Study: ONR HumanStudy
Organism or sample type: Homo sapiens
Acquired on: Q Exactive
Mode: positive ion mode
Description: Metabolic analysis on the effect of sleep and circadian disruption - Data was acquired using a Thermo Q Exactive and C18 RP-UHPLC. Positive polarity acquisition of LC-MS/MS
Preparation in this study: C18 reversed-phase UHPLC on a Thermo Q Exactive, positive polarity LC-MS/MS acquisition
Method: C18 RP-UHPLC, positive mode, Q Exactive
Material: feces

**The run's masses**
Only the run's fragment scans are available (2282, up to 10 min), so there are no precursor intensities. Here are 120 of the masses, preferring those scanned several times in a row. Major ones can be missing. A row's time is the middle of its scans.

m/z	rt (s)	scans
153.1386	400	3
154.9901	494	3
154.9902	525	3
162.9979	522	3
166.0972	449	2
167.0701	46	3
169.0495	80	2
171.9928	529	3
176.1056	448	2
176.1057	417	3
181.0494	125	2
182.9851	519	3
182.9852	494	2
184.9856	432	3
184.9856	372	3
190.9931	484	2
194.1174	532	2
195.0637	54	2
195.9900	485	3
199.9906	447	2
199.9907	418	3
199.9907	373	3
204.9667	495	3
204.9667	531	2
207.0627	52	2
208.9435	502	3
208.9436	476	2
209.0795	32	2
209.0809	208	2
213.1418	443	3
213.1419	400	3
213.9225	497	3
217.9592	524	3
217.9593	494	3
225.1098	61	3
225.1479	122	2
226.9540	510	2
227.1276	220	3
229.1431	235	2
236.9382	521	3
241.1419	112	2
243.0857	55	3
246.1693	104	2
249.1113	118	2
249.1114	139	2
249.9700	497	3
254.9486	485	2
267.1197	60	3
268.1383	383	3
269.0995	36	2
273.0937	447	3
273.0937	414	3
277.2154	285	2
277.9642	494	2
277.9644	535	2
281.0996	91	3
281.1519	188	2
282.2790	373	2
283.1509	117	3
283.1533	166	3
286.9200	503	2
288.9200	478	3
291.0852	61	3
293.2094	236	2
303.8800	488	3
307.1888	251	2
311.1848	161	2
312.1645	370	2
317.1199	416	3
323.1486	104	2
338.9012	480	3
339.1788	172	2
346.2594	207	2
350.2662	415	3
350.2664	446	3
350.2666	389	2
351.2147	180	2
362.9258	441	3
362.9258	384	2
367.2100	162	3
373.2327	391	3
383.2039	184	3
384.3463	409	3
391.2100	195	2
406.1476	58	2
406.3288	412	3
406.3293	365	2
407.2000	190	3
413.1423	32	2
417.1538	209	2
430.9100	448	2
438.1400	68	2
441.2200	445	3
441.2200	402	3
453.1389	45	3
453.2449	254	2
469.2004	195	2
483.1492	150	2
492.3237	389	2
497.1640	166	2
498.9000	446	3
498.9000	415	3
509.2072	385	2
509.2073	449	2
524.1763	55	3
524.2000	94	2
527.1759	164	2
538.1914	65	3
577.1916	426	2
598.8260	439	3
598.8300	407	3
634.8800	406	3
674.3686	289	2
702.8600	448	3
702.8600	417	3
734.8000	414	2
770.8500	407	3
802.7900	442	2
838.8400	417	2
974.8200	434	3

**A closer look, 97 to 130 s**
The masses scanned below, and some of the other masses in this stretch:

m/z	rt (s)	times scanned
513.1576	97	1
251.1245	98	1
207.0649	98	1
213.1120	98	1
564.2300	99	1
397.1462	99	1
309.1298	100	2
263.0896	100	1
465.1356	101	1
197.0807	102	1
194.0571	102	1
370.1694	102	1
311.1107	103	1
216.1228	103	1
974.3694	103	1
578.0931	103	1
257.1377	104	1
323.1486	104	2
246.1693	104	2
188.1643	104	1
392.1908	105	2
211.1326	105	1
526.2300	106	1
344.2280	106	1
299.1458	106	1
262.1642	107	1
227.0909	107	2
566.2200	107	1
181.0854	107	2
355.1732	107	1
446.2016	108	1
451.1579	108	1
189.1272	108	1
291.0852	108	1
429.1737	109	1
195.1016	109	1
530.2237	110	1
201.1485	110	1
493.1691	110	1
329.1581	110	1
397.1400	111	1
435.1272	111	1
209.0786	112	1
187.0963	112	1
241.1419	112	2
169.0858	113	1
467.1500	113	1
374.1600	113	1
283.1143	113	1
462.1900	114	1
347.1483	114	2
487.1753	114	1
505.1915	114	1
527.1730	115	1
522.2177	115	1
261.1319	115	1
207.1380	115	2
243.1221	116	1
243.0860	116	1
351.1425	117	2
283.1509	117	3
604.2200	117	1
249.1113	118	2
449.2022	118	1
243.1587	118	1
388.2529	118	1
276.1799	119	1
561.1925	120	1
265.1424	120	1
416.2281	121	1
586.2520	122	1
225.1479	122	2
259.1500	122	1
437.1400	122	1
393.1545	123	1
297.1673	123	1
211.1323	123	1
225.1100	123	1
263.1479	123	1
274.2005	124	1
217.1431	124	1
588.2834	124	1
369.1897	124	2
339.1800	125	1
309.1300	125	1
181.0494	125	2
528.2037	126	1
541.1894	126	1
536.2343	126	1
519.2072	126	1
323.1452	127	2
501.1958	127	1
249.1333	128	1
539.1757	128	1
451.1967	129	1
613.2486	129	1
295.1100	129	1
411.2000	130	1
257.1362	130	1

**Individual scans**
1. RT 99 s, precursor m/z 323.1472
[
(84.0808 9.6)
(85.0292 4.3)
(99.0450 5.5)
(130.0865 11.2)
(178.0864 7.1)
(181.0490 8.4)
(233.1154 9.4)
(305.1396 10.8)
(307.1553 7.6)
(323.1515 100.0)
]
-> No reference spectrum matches. No confident formula. Fragments with one fitting formula: 99.0450 C5H7O2+, 85.0292 C4H5O2+, 84.0808 C5H10N+. Commonly read as 84.0808 (lysine or pipecolate immonium), though other structures fit.

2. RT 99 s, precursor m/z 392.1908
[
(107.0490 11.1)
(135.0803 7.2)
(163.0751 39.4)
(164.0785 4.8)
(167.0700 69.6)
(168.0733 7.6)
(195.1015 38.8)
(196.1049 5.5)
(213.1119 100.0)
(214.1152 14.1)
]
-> [M+NH4]+ of C17H26O9; a weak lead is Dihydrosyringin, COc1cc(CCCO)cc(OC)c1OC1OC(CO)C(O)C(O)C1O or something close to it. Class: Organooxygen compounds.
Fragment ions:
- 107.0490 = C7H7O+
- 135.0803 = C9H11O+
- 163.0751 = C10H11O2+
- 167.0700 = C9H11O3+
- 195.1015 = C11H15O3+
- 213.1119 = C11H17O4+

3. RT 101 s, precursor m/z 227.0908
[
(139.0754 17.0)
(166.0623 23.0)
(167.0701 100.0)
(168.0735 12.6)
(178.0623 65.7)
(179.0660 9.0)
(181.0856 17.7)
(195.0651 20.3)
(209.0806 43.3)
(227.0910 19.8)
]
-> Composition C11H15O5+; not identified further.
Fragment ions:
- 139.0754 = C8H11O2+ loss of C3H4O3
- 167.0701 = C9H11O3+ loss of C2H4O2
- 181.0856 = C10H13O3+ loss of CH2O2
- 195.0651 = C10H11O4+ loss of CH4O
- 209.0806 = C11H13O4+ loss of H2O
- 227.0910 = C11H15O5+ (precursor)

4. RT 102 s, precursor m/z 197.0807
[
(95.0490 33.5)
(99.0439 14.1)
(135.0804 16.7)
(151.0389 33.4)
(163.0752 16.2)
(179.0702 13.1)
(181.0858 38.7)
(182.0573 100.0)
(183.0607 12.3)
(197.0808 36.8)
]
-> Composition C10H13O4+; not identified further.
Fragment ions:
- 95.0490 = C6H7O+
- 99.0439 = C5H7O2+ loss of C5H6O2
- 135.0804 = C9H11O+ loss of CH2O3
- 151.0389 = C8H7O3+ loss of C2H6O
- 179.0702 = C10H11O3+ loss of H2O
- 197.0808 = C10H13O4+ (precursor)

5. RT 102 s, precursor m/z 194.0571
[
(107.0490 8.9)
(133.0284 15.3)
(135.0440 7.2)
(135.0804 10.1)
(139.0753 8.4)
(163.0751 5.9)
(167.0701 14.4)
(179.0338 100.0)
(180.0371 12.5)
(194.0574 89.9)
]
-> Likely calcium adduct ion: CaC4H14N2O4+.

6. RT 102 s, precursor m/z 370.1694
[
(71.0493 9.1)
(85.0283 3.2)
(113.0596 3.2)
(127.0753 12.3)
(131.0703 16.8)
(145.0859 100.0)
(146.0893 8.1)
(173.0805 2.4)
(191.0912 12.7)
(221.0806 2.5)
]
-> Ion C14H28NO10+, likely [M+NH4]+ of C14H24O10; structure open. Class: Fatty Acyls.
Fragment ions:
- 71.0493 = C4H7O+
- 127.0753 = C7H11O2+
- 131.0703 = C6H11O3+
- 145.0859 = C7H13O3+
- 191.0912 = C8H15O5+

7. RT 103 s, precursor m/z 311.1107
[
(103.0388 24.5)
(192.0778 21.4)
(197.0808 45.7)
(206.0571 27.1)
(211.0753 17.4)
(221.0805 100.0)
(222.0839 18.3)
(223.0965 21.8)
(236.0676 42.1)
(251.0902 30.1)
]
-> Composition C15H19O7+; not identified further. This scan alone may not settle the call.
Fragment ions:
- 103.0388 = C4H7O3+
- 197.0808 = C10H13O4+
- 211.0753 = C14H11O2+
- 221.0805 = C12H13O4+ loss of C3H6O3
- 223.0965 = C12H15O4+ loss of C3H4O3
- 251.0902 = C13H15O5+ loss of C2H4O2

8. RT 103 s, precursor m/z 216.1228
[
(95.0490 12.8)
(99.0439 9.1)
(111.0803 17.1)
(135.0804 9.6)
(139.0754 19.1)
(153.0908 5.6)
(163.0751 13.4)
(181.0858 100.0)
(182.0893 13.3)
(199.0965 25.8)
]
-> Ion C10H18NO4+, likely [M+NH4]+ of C10H14O4; structure open.
Fragment ions:
- 95.0490 = C6H7O+
- 99.0439 = C5H7O2+
- 111.0803 = C7H11O+
- 135.0804 = C9H11O+
- 139.0754 = C8H11O2+ loss of C2H7NO2
- 153.0908 = C9H13O2+ loss of CH5NO2
- 163.0751 = C10H11O2+ loss of 2 H2O + NH3
- 181.0858 = C10H13O3+ loss of H2O + NH3
- 199.0965 = C10H15O4+ loss of NH3
Candidates for C10H14O4 [M+NH4]+, with the chance of each:
- 1-(2-methyl-5-oxooxolan-2-yl)pentane-1,4-dione, CC(=O)CCC(=O)C1(C)CCC(=O)O1: 15%
- 5-methyl-5-[(5-oxooxolan-2-yl)methyl]oxolan-2-one, CC1(CC2CCC(=O)O2)CCC(=O)O1: 3%
- not listed: 82%

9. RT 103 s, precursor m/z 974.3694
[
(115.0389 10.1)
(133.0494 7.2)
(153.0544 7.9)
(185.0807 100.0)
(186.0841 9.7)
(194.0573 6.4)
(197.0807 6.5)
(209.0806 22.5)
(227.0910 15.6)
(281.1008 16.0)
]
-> Best ion formula, uncertain: C40H64NO26+.
Fragment ions:
- 115.0389 = C5H7O3+
- 133.0494 = C5H9O4+
- 153.0544 = C8H9O3+
- 185.0807 = C9H13O4+
- 197.0807 = C10H13O4+
- 209.0806 = C11H13O4+
- 227.0910 = C11H15O5+
- 281.1008 = C14H17O6+

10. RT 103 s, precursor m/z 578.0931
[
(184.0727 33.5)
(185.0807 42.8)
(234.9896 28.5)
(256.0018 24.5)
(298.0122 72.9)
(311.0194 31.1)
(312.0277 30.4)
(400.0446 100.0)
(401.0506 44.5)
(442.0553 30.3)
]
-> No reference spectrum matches. Tentative formulas, best first: C28H20NO13+, score 0.28; C25H24NO13S+, score 0.19.

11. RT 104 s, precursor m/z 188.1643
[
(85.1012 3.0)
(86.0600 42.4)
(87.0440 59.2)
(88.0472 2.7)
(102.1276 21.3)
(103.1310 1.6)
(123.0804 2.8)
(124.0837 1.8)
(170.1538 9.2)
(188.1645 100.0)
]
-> Ion C10H22NO2+, likely [M+H]+ of C10H21NO2; structure open. Class: Carboxylic acids and derivatives.
Fragment ions:
- 85.1012 = C6H13+
- 86.0600 = C4H8NO+
- 87.0440 = C4H7O2+
- 102.1276 = C6H16N+ loss of C4H6O2
- 170.1538 = C10H20NO+ loss of H2O
- 188.1645 = C10H22NO2+ (precursor)
Candidates for C10H21NO2 [M+H]+, with the chance of each:
- 4-(hexylamino)butanoic acid, CCCCCCNCCCC(=O)O: 48%
- not listed: 52%

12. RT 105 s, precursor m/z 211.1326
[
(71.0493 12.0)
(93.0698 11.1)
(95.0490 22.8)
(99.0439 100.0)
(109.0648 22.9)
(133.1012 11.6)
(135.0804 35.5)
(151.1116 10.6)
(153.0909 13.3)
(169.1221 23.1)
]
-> Composition C12H19O3+; not identified further.
Fragment ions:
- 71.0493 = C4H7O+
- 93.0698 = C7H9+
- 95.0490 = C6H7O+
- 99.0439 = C5H7O2+
- 109.0648 = C7H9O+
- 133.1012 = C10H13+ loss of C2H6O3
- 135.0804 = C9H11O+ loss of C3H8O2
- 151.1116 = C10H15O+ loss of C2H4O2
- 153.0909 = C9H13O2+ loss of C3H6O
- 169.1221 = C10H17O2+ loss of C2H2O

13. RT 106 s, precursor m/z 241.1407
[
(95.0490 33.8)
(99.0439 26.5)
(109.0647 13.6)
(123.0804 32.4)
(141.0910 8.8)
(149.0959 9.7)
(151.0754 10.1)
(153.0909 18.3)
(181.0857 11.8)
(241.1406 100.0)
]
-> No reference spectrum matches. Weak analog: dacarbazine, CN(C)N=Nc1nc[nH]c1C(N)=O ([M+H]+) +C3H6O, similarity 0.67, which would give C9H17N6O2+. No confident formula.

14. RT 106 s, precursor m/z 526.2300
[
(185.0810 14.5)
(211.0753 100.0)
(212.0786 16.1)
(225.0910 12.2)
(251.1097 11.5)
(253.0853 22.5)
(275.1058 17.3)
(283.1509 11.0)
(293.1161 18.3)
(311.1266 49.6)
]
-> Ion C25H36NO11+, likely [M+NH4]+ of C25H32O11; structure open. Class: Diarylheptanoids.
Fragment ions:
- 185.0810 = C9H13O4+
- 211.0753 = C14H11O2+
- 225.0910 = C15H13O2+
- 253.0853 = C16H13O3+
- 275.1058 = C19H15O2+

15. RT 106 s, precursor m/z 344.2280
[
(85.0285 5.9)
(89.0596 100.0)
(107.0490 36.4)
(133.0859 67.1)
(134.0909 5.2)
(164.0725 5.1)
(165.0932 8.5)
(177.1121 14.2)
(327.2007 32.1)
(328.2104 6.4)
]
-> Tentatively heptaethylene glycol, OCCOCCOCCOCCOCCOCCOCCO (C14H30O8, [M+NH4]+).
Fragment ions:
- 85.0285 = C4H5O2+
- 89.0596 = C4H9O2+
- 107.0490 = C7H7O+
- 133.0859 = C6H13O3+
- 177.1121 = C8H17O4+
- 327.2007 = C14H31O8+ loss of NH3
Candidates for C14H30O8 [M+NH4]+, with the chance of each:
- heptaethylene glycol, OCCOCCOCCOCCOCCOCCOCCO: 64%
- not listed: 36%

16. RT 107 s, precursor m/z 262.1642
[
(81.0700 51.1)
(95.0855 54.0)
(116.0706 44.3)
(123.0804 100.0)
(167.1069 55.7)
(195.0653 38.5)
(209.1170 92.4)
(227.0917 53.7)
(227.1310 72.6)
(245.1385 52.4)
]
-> Composition C12H24NO5+; not identified further.
Fragment ions:
- 81.0700 = C6H9+
- 95.0855 = C7H11+
- 167.1069 = C10H15O2+
- 209.1170 = C12H17O3+ loss of 2 H2O + NH3
- 245.1385 = C12H21O5+ loss of NH3

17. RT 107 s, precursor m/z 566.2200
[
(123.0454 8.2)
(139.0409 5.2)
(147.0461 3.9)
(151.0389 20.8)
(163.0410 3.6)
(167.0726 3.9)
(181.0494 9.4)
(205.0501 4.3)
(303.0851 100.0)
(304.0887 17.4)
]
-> Best ion formula, uncertain: C27H36NO12+.
Fragment ions:
- 151.0389 = C8H7O3+
- 181.0494 = C9H9O4+
- 205.0501 = C11H9O4+
- 303.0851 = C16H15O6+

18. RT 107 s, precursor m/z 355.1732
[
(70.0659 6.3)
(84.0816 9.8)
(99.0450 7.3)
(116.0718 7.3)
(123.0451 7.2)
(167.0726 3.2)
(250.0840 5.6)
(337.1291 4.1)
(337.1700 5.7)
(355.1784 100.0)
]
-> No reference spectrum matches. No confident formula. Fragments with one fitting formula: 123.0451 C7H7O2+, 116.0718 C5H10NO2+, 99.0450 C5H7O2+, 84.0816 C5H10N+, 70.0659 C4H8N+. Commonly read as 84.0816 (lysine or pipecolate immonium), 70.0659 (proline immonium), though other structures fit.

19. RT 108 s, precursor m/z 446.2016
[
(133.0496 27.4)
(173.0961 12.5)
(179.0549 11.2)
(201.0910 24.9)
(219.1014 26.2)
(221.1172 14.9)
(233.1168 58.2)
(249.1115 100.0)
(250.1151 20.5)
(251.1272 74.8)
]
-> Ion C20H32NO10+, likely [M+NH4]+ of C20H28O10; structure open.
Fragment ions:
- 133.0496 = C5H9O4+
- 173.0961 = C12H13O+
- 179.0549 = C6H11O6+
- 201.0910 = C13H13O2+
- 219.1014 = C13H15O3+
- 221.1172 = C13H17O3+
- 233.1168 = C14H17O3+
- 249.1115 = C14H17O4+
- 251.1272 = C14H19O4+

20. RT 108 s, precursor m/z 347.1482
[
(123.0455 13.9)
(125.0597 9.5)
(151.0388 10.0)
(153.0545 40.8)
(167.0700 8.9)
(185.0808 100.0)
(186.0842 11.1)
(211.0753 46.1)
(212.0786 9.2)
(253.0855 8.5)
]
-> Ion C19H23O6+, likely [M+H]+ of C19H22O6; structure open. This scan alone may not settle the call.
Fragment ions:
- 125.0597 = C7H9O2+
- 151.0388 = C8H7O3+
- 153.0545 = C8H9O3+
- 167.0700 = C9H11O3+
- 185.0808 = C9H13O4+
- 211.0753 = C14H11O2+
- 253.0855 = C16H13O3+
Candidates for C19H22O6 [M+H]+, with the chance of each:
- Oc1ccc2cc1-c1cc(ccc1O)CC(O)C(O)CC(O)C(O)C2: 29%
- Oc1ccc2cc1-c1cc(ccc1O)CC(O)C(O)C(O)CC(O)C2: 9%
- not listed: 62%

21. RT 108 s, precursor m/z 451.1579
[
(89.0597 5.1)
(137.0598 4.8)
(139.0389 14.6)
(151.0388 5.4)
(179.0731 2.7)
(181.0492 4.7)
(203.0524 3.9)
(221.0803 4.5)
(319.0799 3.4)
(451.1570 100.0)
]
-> Appears at about the same time as scan 19, and the two masses fit one molecule, C20H28O10, as [M+NH4]+ there and [M+Na]+ here. From this scan alone: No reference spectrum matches. Tentative formulas, best first: C17H27N2O12+, score 0.10. Fragments with one fitting formula: 89.0597 C4H9O2+. Commonly read as 89.0597 (polyethylene glycol unit), though other structures fit.

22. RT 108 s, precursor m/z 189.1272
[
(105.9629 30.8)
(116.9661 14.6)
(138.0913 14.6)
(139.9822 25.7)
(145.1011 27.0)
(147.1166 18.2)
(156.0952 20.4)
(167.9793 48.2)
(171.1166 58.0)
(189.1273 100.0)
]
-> Composition C13H17O+; not identified further. This scan alone may not settle the call.

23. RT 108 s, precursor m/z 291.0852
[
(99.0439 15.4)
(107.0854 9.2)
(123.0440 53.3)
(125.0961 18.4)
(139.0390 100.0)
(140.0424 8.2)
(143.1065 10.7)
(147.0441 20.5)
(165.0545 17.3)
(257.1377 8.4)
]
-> [M+H]+ of C15H14O6. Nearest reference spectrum epicatechin, Oc1cc(O)c2c(c1)OC(c1ccc(O)c(O)c1)C(O)C2; the fit is partial, so an isomer is as likely. Alternative with the same formula: 3`,4,4`,5,7-Pentahydroxyflavan (Oc1cc(O)c2c(c1)OC(c1ccc(O)c(O)c1)CC2O).
Fragment ions:
- 123.0440 = C7H7O2+
- 139.0390 = C7H7O3+
- 147.0441 = C9H7O2+
- 165.0545 = C9H9O3+

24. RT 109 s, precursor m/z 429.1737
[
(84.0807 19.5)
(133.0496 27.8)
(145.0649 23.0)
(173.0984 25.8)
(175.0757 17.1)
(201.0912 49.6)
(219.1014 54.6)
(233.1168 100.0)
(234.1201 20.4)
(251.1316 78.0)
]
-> Elutes with scan 19, and the two masses fit one molecule, C20H28O10, as [M+NH4]+ there and [M+H]+ here. Going by this scan only: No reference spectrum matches. No confident formula. Fragments with one fitting formula: 84.0807 C5H10N+. Commonly read as 84.0807 (lysine or pipecolate immonium), though other structures fit.

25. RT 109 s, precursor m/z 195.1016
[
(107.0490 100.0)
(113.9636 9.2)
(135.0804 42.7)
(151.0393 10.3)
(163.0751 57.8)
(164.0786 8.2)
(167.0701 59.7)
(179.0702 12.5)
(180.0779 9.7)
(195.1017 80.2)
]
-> Composition C11H15O3+; not identified further.
Fragment ions:
- 107.0490 = C7H7O+ loss of C4H8O2
- 135.0804 = C9H11O+ loss of C2H4O2
- 151.0393 = C8H7O3+ loss of C3H8
- 163.0751 = C10H11O2+ loss of CH4O
- 167.0701 = C9H11O3+ loss of C2H4
- 179.0702 = C10H11O3+ loss of CH4
- 195.1017 = C11H15O3+ (precursor)

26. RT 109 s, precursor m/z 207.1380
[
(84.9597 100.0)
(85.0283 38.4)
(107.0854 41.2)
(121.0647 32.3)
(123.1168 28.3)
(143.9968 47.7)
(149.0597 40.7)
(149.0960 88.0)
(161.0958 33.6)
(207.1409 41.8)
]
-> Composition C13H19O2+; not identified further.
Fragment ions:
- 85.0283 = C4H5O2+
- 107.0854 = C8H11+
- 121.0647 = C8H9O+ loss of C5H10O
- 123.1168 = C9H15+ loss of C4H4O2
- 149.0597 = C9H9O2+ loss of C4H10
- 149.0960 = C10H13O+ loss of C3H6O
- 161.0958 = C11H13O+ loss of C2H6O

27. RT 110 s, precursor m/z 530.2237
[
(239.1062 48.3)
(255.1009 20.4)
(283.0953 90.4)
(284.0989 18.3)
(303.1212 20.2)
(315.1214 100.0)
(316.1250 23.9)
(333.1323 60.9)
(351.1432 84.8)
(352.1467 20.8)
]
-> Best ion formula, uncertain: C24H36NO12+.
Fragment ions:
- 239.1062 = C16H15O2+
- 255.1009 = C16H15O3+
- 283.0953 = C17H15O4+
- 303.1212 = C17H19O5+
- 333.1323 = C18H21O6+
- 351.1432 = C18H23O7+

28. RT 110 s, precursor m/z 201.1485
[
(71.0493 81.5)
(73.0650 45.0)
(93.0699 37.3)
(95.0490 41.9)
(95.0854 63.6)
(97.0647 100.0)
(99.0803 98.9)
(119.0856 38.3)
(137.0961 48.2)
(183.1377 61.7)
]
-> Composition C11H21O3+; not identified further.
Fragment ions:
- 71.0493 = C4H7O+
- 73.0650 = C4H9O+
- 93.0699 = C7H9+
- 95.0490 = C6H7O+
- 95.0854 = C7H11+
- 97.0647 = C6H9O+
- 99.0803 = C6H11O+
- 119.0856 = C9H11+
- 137.0961 = C9H13O+
- 183.1377 = C11H19O2+ loss of H2O

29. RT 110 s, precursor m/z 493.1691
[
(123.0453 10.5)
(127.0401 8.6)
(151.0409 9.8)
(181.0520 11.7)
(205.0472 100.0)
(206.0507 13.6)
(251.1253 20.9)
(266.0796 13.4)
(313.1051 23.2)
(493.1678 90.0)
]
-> Ion C22H30NaO11+, likely [M+Na]+ of C22H30O11; structure open. This scan alone may not settle the call.
Fragment ions:
- 127.0401 = C6H7O3+
- 205.0472 = C9H10NaO4+
- 251.1253 = C12H20NaO4+
- 313.1051 = C16H18NaO5+
- 493.1678 = C22H30NaO11+ (precursor)
Candidates for C22H30O11 [M+Na]+, with the chance of each:
- COc1cc(C(O)C(CO)Oc2c(OC)cc(C(O)C(O)CO)cc2OC)cc(OC)c1O (in silico): 15%
- not listed: 85%

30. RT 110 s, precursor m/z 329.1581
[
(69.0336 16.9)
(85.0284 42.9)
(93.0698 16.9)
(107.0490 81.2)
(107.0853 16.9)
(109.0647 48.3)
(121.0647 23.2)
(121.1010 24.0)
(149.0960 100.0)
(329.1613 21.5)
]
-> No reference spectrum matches. No confident formula. Mass differences fit C6H12O6 to 149.0960. Fragments with one fitting formula: 121.1010 C9H13+, 107.0853 C8H11+, 93.0698 C7H9+, 85.0284 C4H5O2+.

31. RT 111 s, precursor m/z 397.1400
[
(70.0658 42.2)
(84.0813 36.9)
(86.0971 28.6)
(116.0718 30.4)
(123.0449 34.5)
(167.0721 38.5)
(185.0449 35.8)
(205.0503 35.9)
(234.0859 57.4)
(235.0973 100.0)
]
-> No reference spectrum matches. Tentative formulas, best first: C21H21N2O6+, score 0.20. Fragments with one fitting formula: 123.0449 C7H7O2+, 116.0718 C5H10NO2+, 86.0971 C5H12N+, 84.0813 C5H10N+, 70.0658 C4H8N+. Commonly read as 86.0971 (leucine or isoleucine immonium), 84.0813 (lysine or pipecolate immonium), 70.0658 (proline immonium), though other structures fit.

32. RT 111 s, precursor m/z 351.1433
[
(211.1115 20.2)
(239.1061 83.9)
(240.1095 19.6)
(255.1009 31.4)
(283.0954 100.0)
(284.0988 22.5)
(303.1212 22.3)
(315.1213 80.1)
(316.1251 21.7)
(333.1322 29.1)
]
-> Best ion formula, uncertain: C16H24NaO7+. This ion alone may not settle the call.
Fragment ions:
- 211.1115 = C15H15O+
- 303.1212 = C15H20NaO5+ loss of CH4O2
- 333.1322 = C16H22NaO6+ loss of H2O

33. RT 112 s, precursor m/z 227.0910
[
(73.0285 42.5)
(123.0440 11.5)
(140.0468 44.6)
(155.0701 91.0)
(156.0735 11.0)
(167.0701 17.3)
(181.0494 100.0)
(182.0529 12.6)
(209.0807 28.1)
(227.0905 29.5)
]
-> [M+H]+ of C11H14O5; a weak lead is COc1cc(C(=O)CCO)cc(OC)c1O or something close to it. Class: Organooxygen compounds.
Fragment ions:
- 73.0285 = C3H5O2+
- 123.0440 = C7H7O2+
- 155.0701 = C8H11O3+ loss of C3H4O2
- 167.0701 = C9H11O3+ loss of C2H4O2
- 181.0494 = C9H9O4+ loss of C2H6O
- 209.0807 = C11H13O4+ loss of H2O
- 227.0905 = C11H15O5+ (precursor)
Candidates for C11H14O5 [M+H]+, with the chance of each:
- COc1cc(C(=O)CCO)cc(OC)c1O: 27%
- COc1cc(C(=O)CCO)cc(CO)c1O: 3%
- not listed: 70%

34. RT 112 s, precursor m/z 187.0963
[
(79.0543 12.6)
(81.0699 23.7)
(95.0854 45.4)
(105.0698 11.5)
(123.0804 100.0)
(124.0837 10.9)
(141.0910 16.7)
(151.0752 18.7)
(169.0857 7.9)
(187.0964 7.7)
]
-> Composition C9H15O4+; not identified further.
Fragment ions:
- 79.0543 = C6H7+
- 81.0699 = C6H9+
- 95.0854 = C7H11+ loss of C2H4O4
- 105.0698 = C8H9+
- 141.0910 = C8H13O2+ loss of CH2O2
- 151.0752 = C9H11O2+ loss of 2 H2O
- 169.0857 = C9H13O3+ loss of H2O
- 187.0964 = C9H15O4+ (precursor)

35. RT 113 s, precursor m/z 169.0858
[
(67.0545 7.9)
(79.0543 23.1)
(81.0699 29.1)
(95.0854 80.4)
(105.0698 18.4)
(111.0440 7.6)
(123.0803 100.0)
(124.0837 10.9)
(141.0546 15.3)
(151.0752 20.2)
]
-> Composition C9H13O3+; not identified further.
Fragment ions:
- 67.0545 = C5H7+
- 79.0543 = C6H7+ loss of C3H6O3
- 81.0699 = C6H9+ loss of C3H4O3
- 95.0854 = C7H11+ loss of C2H2O3
- 105.0698 = C8H9+ loss of CH2O2 + H2O
- 111.0440 = C6H7O2+ loss of C3H6O
- 141.0546 = C7H9O3+ loss of C2H4
- 151.0752 = C9H11O2+ loss of H2O

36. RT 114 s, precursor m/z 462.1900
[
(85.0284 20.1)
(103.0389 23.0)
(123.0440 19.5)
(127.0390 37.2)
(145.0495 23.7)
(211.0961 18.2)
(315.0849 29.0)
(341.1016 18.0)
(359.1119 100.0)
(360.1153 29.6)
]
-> Best ion formula, uncertain: C27H28NO6+.
Fragment ions:
- 85.0284 = C4H5O2+
- 103.0389 = C4H7O3+
- 123.0440 = C7H7O2+
- 127.0390 = C6H7O3+
- 145.0495 = C6H9O4+
- 211.0961 = C11H15O4+
- 315.0849 = C17H15O6+
- 341.1016 = C19H17O6+

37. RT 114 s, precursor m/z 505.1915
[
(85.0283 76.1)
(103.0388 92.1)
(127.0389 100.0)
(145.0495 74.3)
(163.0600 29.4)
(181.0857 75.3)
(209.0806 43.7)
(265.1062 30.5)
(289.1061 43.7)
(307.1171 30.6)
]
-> Ion C22H33O13+, likely [M+H]+ of C22H32O13; structure open.
Fragment ions:
- 85.0283 = C4H5O2+
- 103.0388 = C4H7O3+
- 127.0389 = C6H7O3+
- 145.0495 = C6H9O4+
- 163.0600 = C6H11O5+
- 181.0857 = C10H13O3+
- 209.0806 = C11H13O4+
- 265.1062 = C14H17O5+
- 307.1171 = C16H19O6+

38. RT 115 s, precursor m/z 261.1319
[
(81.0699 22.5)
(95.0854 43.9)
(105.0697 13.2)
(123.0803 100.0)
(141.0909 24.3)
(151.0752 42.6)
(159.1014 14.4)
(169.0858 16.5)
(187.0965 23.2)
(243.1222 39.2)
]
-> Best ion formula, uncertain: C12H21O6+. This ion alone may not settle the call.
Fragment ions:
- 81.0699 = C6H9+
- 95.0854 = C7H11+
- 105.0697 = C8H9+
- 141.0909 = C8H13O2+
- 151.0752 = C9H11O2+
- 159.1014 = C8H15O3+
- 169.0858 = C9H13O3+ loss of C3H8O3
- 187.0965 = C9H15O4+ loss of C3H6O2
- 243.1222 = C12H19O5+ loss of H2O

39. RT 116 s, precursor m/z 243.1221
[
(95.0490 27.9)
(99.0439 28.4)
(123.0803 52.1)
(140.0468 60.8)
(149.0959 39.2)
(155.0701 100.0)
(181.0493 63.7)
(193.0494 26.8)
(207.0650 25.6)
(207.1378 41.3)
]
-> Composition C12H19O5+; not identified further.
Fragment ions:
- 95.0490 = C6H7O+
- 99.0439 = C5H7O2+
- 149.0959 = C10H13O+ loss of C2H6O4
- 155.0701 = C8H11O3+ loss of C4H8O2
- 181.0493 = C9H9O4+

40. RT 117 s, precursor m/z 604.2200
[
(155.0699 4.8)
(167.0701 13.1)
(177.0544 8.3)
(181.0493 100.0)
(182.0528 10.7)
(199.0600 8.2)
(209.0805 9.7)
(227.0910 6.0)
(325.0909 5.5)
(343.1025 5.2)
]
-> Ion C26H38NO15+, likely [M+NH4]+ of C26H34O15; structure open. Class: Tannins.
Fragment ions:
- 155.0699 = C8H11O3+
- 167.0701 = C9H11O3+
- 177.0544 = C10H9O3+
- 181.0493 = C9H9O4+
- 199.0600 = C9H11O5+
- 209.0805 = C11H13O4+
- 227.0910 = C11H15O5+
- 325.0909 = C15H17O8+
- 343.1025 = C15H19O9+
Candidates for C26H34O15 [M+NH4]+, with the chance of each:
- COc1cc(C(=O)OCC2OC(OC(CO)C(O)c3cc(OC)c(O)c(OC)c3)C(O)C(O)C2O)cc(OC)c1O: 45%
- COc1cc(C(=O)OCC2OC(Oc3c(OC)cc(C(O)C(O)CO)cc3OC)C(O)C(O)C2O)cc(OC)c1O (in silico): 10%
- not listed: 45%

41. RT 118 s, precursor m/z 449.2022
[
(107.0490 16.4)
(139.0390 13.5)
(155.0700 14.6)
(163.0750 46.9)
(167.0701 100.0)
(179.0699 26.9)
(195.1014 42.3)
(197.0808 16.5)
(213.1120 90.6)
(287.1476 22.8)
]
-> Ion C20H33O11+, likely [M+H]+ of C20H32O11; structure open.
Fragment ions:
- 107.0490 = C7H7O+
- 139.0390 = C7H7O3+
- 155.0700 = C8H11O3+
- 163.0750 = C10H11O2+
- 167.0701 = C9H11O3+
- 179.0699 = C10H11O3+
- 195.1014 = C11H15O3+
- 197.0808 = C10H13O4+
- 213.1120 = C11H17O4+
- 287.1476 = C14H23O6+
Candidates for C20H32O11 [M+H]+, with the chance of each:
- COc1cc(CCCO)cc(OC)c1OC(CO)COC1OC(CO)C(O)C(O)C1O (in silico): 8%
- COc1cc(OC(CO)COC2OC(CO)C(O)C(O)C2O)c(OC)cc1CCCO: 4%
- not listed: 88%

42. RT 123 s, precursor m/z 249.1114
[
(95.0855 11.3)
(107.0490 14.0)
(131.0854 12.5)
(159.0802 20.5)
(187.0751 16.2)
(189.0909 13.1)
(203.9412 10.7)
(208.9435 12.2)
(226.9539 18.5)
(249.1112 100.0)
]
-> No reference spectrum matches. No confident formula. Mass differences fit C2H4O2 to 189.0909. Fragments with one fitting formula: 131.0854 C10H11+, 95.0855 C7H11+.

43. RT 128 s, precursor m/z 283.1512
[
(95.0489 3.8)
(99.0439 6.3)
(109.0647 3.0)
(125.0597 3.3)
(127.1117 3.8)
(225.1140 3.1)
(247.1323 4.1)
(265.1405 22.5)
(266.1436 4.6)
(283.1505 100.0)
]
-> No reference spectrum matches. Tentative formulas, best first: C13H24NaO5+, score 0.53. Top candidate: [M+Na]+ of C13H24O5. If C13H24NaO5+: fragment formulas: 265.1405 C13H22NaO4+, 127.1117 C8H15O+, 125.0597 C7H9O2+, 109.0647 C7H9O+, 99.0439 C5H7O2+, 95.0489 C6H7O+. Mass differences fit H2O to 265.1405.

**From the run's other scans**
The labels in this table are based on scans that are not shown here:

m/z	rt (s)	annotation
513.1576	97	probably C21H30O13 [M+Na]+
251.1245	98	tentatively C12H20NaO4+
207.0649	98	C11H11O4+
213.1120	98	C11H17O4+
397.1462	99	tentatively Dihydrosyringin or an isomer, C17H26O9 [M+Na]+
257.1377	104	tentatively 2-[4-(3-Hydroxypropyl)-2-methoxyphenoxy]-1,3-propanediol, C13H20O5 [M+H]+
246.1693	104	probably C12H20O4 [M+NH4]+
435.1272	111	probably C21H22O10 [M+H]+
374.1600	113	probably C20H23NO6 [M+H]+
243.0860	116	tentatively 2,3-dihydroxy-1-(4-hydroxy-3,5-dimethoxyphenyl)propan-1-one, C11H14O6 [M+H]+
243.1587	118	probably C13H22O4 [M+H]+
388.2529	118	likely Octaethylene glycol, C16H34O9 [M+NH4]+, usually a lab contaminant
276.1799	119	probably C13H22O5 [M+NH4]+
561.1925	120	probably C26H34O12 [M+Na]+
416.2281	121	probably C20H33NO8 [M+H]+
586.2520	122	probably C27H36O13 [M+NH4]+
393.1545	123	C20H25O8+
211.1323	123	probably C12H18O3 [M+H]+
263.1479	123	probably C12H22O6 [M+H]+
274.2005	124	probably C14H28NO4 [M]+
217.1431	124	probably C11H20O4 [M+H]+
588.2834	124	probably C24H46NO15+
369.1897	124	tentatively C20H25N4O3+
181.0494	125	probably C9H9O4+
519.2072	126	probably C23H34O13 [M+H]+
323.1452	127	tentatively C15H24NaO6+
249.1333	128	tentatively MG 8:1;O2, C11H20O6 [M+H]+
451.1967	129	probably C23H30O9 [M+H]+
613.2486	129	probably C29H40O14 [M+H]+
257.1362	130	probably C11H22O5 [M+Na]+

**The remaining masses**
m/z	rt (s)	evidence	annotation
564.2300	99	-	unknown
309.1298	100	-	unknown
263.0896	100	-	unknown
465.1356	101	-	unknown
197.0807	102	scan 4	C10H13O4+
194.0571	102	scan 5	probably a calcium adduct ion
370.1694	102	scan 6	probably C14H24O10 [M+NH4]+
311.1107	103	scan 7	probably C15H19O7+
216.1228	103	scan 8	probably C10H14O4 [M+NH4]+
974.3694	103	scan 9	tentatively C40H64NO26+
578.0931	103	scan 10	unknown
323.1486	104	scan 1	unknown
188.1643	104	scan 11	probably C10H21NO2 [M+H]+
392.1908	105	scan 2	tentatively Dihydrosyringin or an isomer, C17H26O9 [M+NH4]+
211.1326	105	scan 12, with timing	probably [M+H-H2O]+ of the molecule that gives 246.1693 (C12H20O4)
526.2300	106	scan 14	probably C25H32O11 [M+NH4]+
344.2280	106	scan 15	tentatively heptaethylene glycol, C14H30O8 [M+NH4]+, usually a lab contaminant
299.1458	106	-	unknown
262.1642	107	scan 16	C12H24NO5+
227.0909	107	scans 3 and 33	tentatively COc1cc(C(=O)CCO)cc(OC)c1O or an isomer, C11H14O5 [M+H]+
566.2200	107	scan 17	tentatively C27H36NO12+
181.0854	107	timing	probably [M+H-H2O]+ of the molecule that gives 216.1228 (C10H14O4)
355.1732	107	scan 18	unknown
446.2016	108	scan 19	probably C20H28O10 [M+NH4]+
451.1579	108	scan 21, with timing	probably [M+Na]+ of the molecule that gives 446.2016 (C20H28O10)
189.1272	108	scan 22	probably C13H17O+
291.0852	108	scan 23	tentatively epicatechin or an isomer, C15H14O6 [M+H]+
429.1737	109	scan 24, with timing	probably [M+H]+ of the molecule that gives 446.2016 (C20H28O10)
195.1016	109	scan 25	C11H15O3+
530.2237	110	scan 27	tentatively C24H36NO12+
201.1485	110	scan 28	C11H21O3+
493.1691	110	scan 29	probably C22H30O11 [M+Na]+
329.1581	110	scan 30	unknown
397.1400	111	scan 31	unknown
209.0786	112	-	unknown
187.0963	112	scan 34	C9H15O4+
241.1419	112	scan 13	unknown
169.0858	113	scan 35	C9H13O3+
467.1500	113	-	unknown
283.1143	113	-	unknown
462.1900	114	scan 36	tentatively C27H28NO6+
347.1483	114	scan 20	probably C19H22O6 [M+H]+
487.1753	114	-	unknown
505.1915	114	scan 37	probably C22H32O13 [M+H]+
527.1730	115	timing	probably [M+Na]+ of the molecule that gives 505.1915 (C22H32O13)
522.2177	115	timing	probably [M+NH4]+ of the molecule that gives 505.1915 (C22H32O13)
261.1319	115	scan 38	tentatively C12H21O6+
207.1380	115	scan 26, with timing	probably [M+H-2H2O]+ of the molecule that gives 243.1587 (C13H22O4)
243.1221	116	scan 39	C12H19O5+
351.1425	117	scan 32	tentatively C16H24NaO7+
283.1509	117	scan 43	unknown
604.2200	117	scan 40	probably C26H34O15 [M+NH4]+
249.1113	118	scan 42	unknown
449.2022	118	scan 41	probably C20H32O11 [M+H]+
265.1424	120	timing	probably [M+Na]+ of the molecule that gives 243.1587 (C13H22O4)
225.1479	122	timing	probably [M+H-H2O]+ of the molecule that gives 243.1587 (C13H22O4)
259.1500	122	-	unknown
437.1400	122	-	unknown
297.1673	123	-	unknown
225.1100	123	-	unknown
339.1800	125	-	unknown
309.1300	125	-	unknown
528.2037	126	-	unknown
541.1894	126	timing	probably [M+Na]+ of the molecule that gives 519.2072 (C23H34O13)
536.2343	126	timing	probably [M+NH4]+ of the molecule that gives 519.2072 (C23H34O13)
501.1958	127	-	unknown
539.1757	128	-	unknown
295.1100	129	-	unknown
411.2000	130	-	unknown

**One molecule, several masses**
- At 103 s, 2 masses probably come from one molecule, C10H14O4: 216.1228 [M+NH4]+ and 181.0854 [M+H-H2O]+.
- At 104 s, 2 masses probably come from one molecule, C12H20O4: 246.1693 [M+NH4]+ and 211.1326 [M+H-H2O]+.
- At 108 s, 3 masses probably come from one molecule, C20H28O10: 446.2016 [M+NH4]+, 429.1737 [M+H]+ and 451.1579 [M+Na]+.
- At 114 s, 3 masses probably come from one molecule, C22H32O13: 505.1915 [M+H]+, 527.1730 [M+Na]+ and 522.2177 [M+NH4]+.
- At 118 s, 4 masses probably come from one molecule, C13H22O4: 243.1587 [M+H]+, 265.1424 [M+Na]+, 225.1479 [M+H-H2O]+ and 207.1380 [M+H-2H2O]+.
- At 126 s, 3 masses probably come from one molecule, C23H34O13: 519.2072 [M+H]+, 541.1894 [M+Na]+ and 536.2343 [M+NH4]+.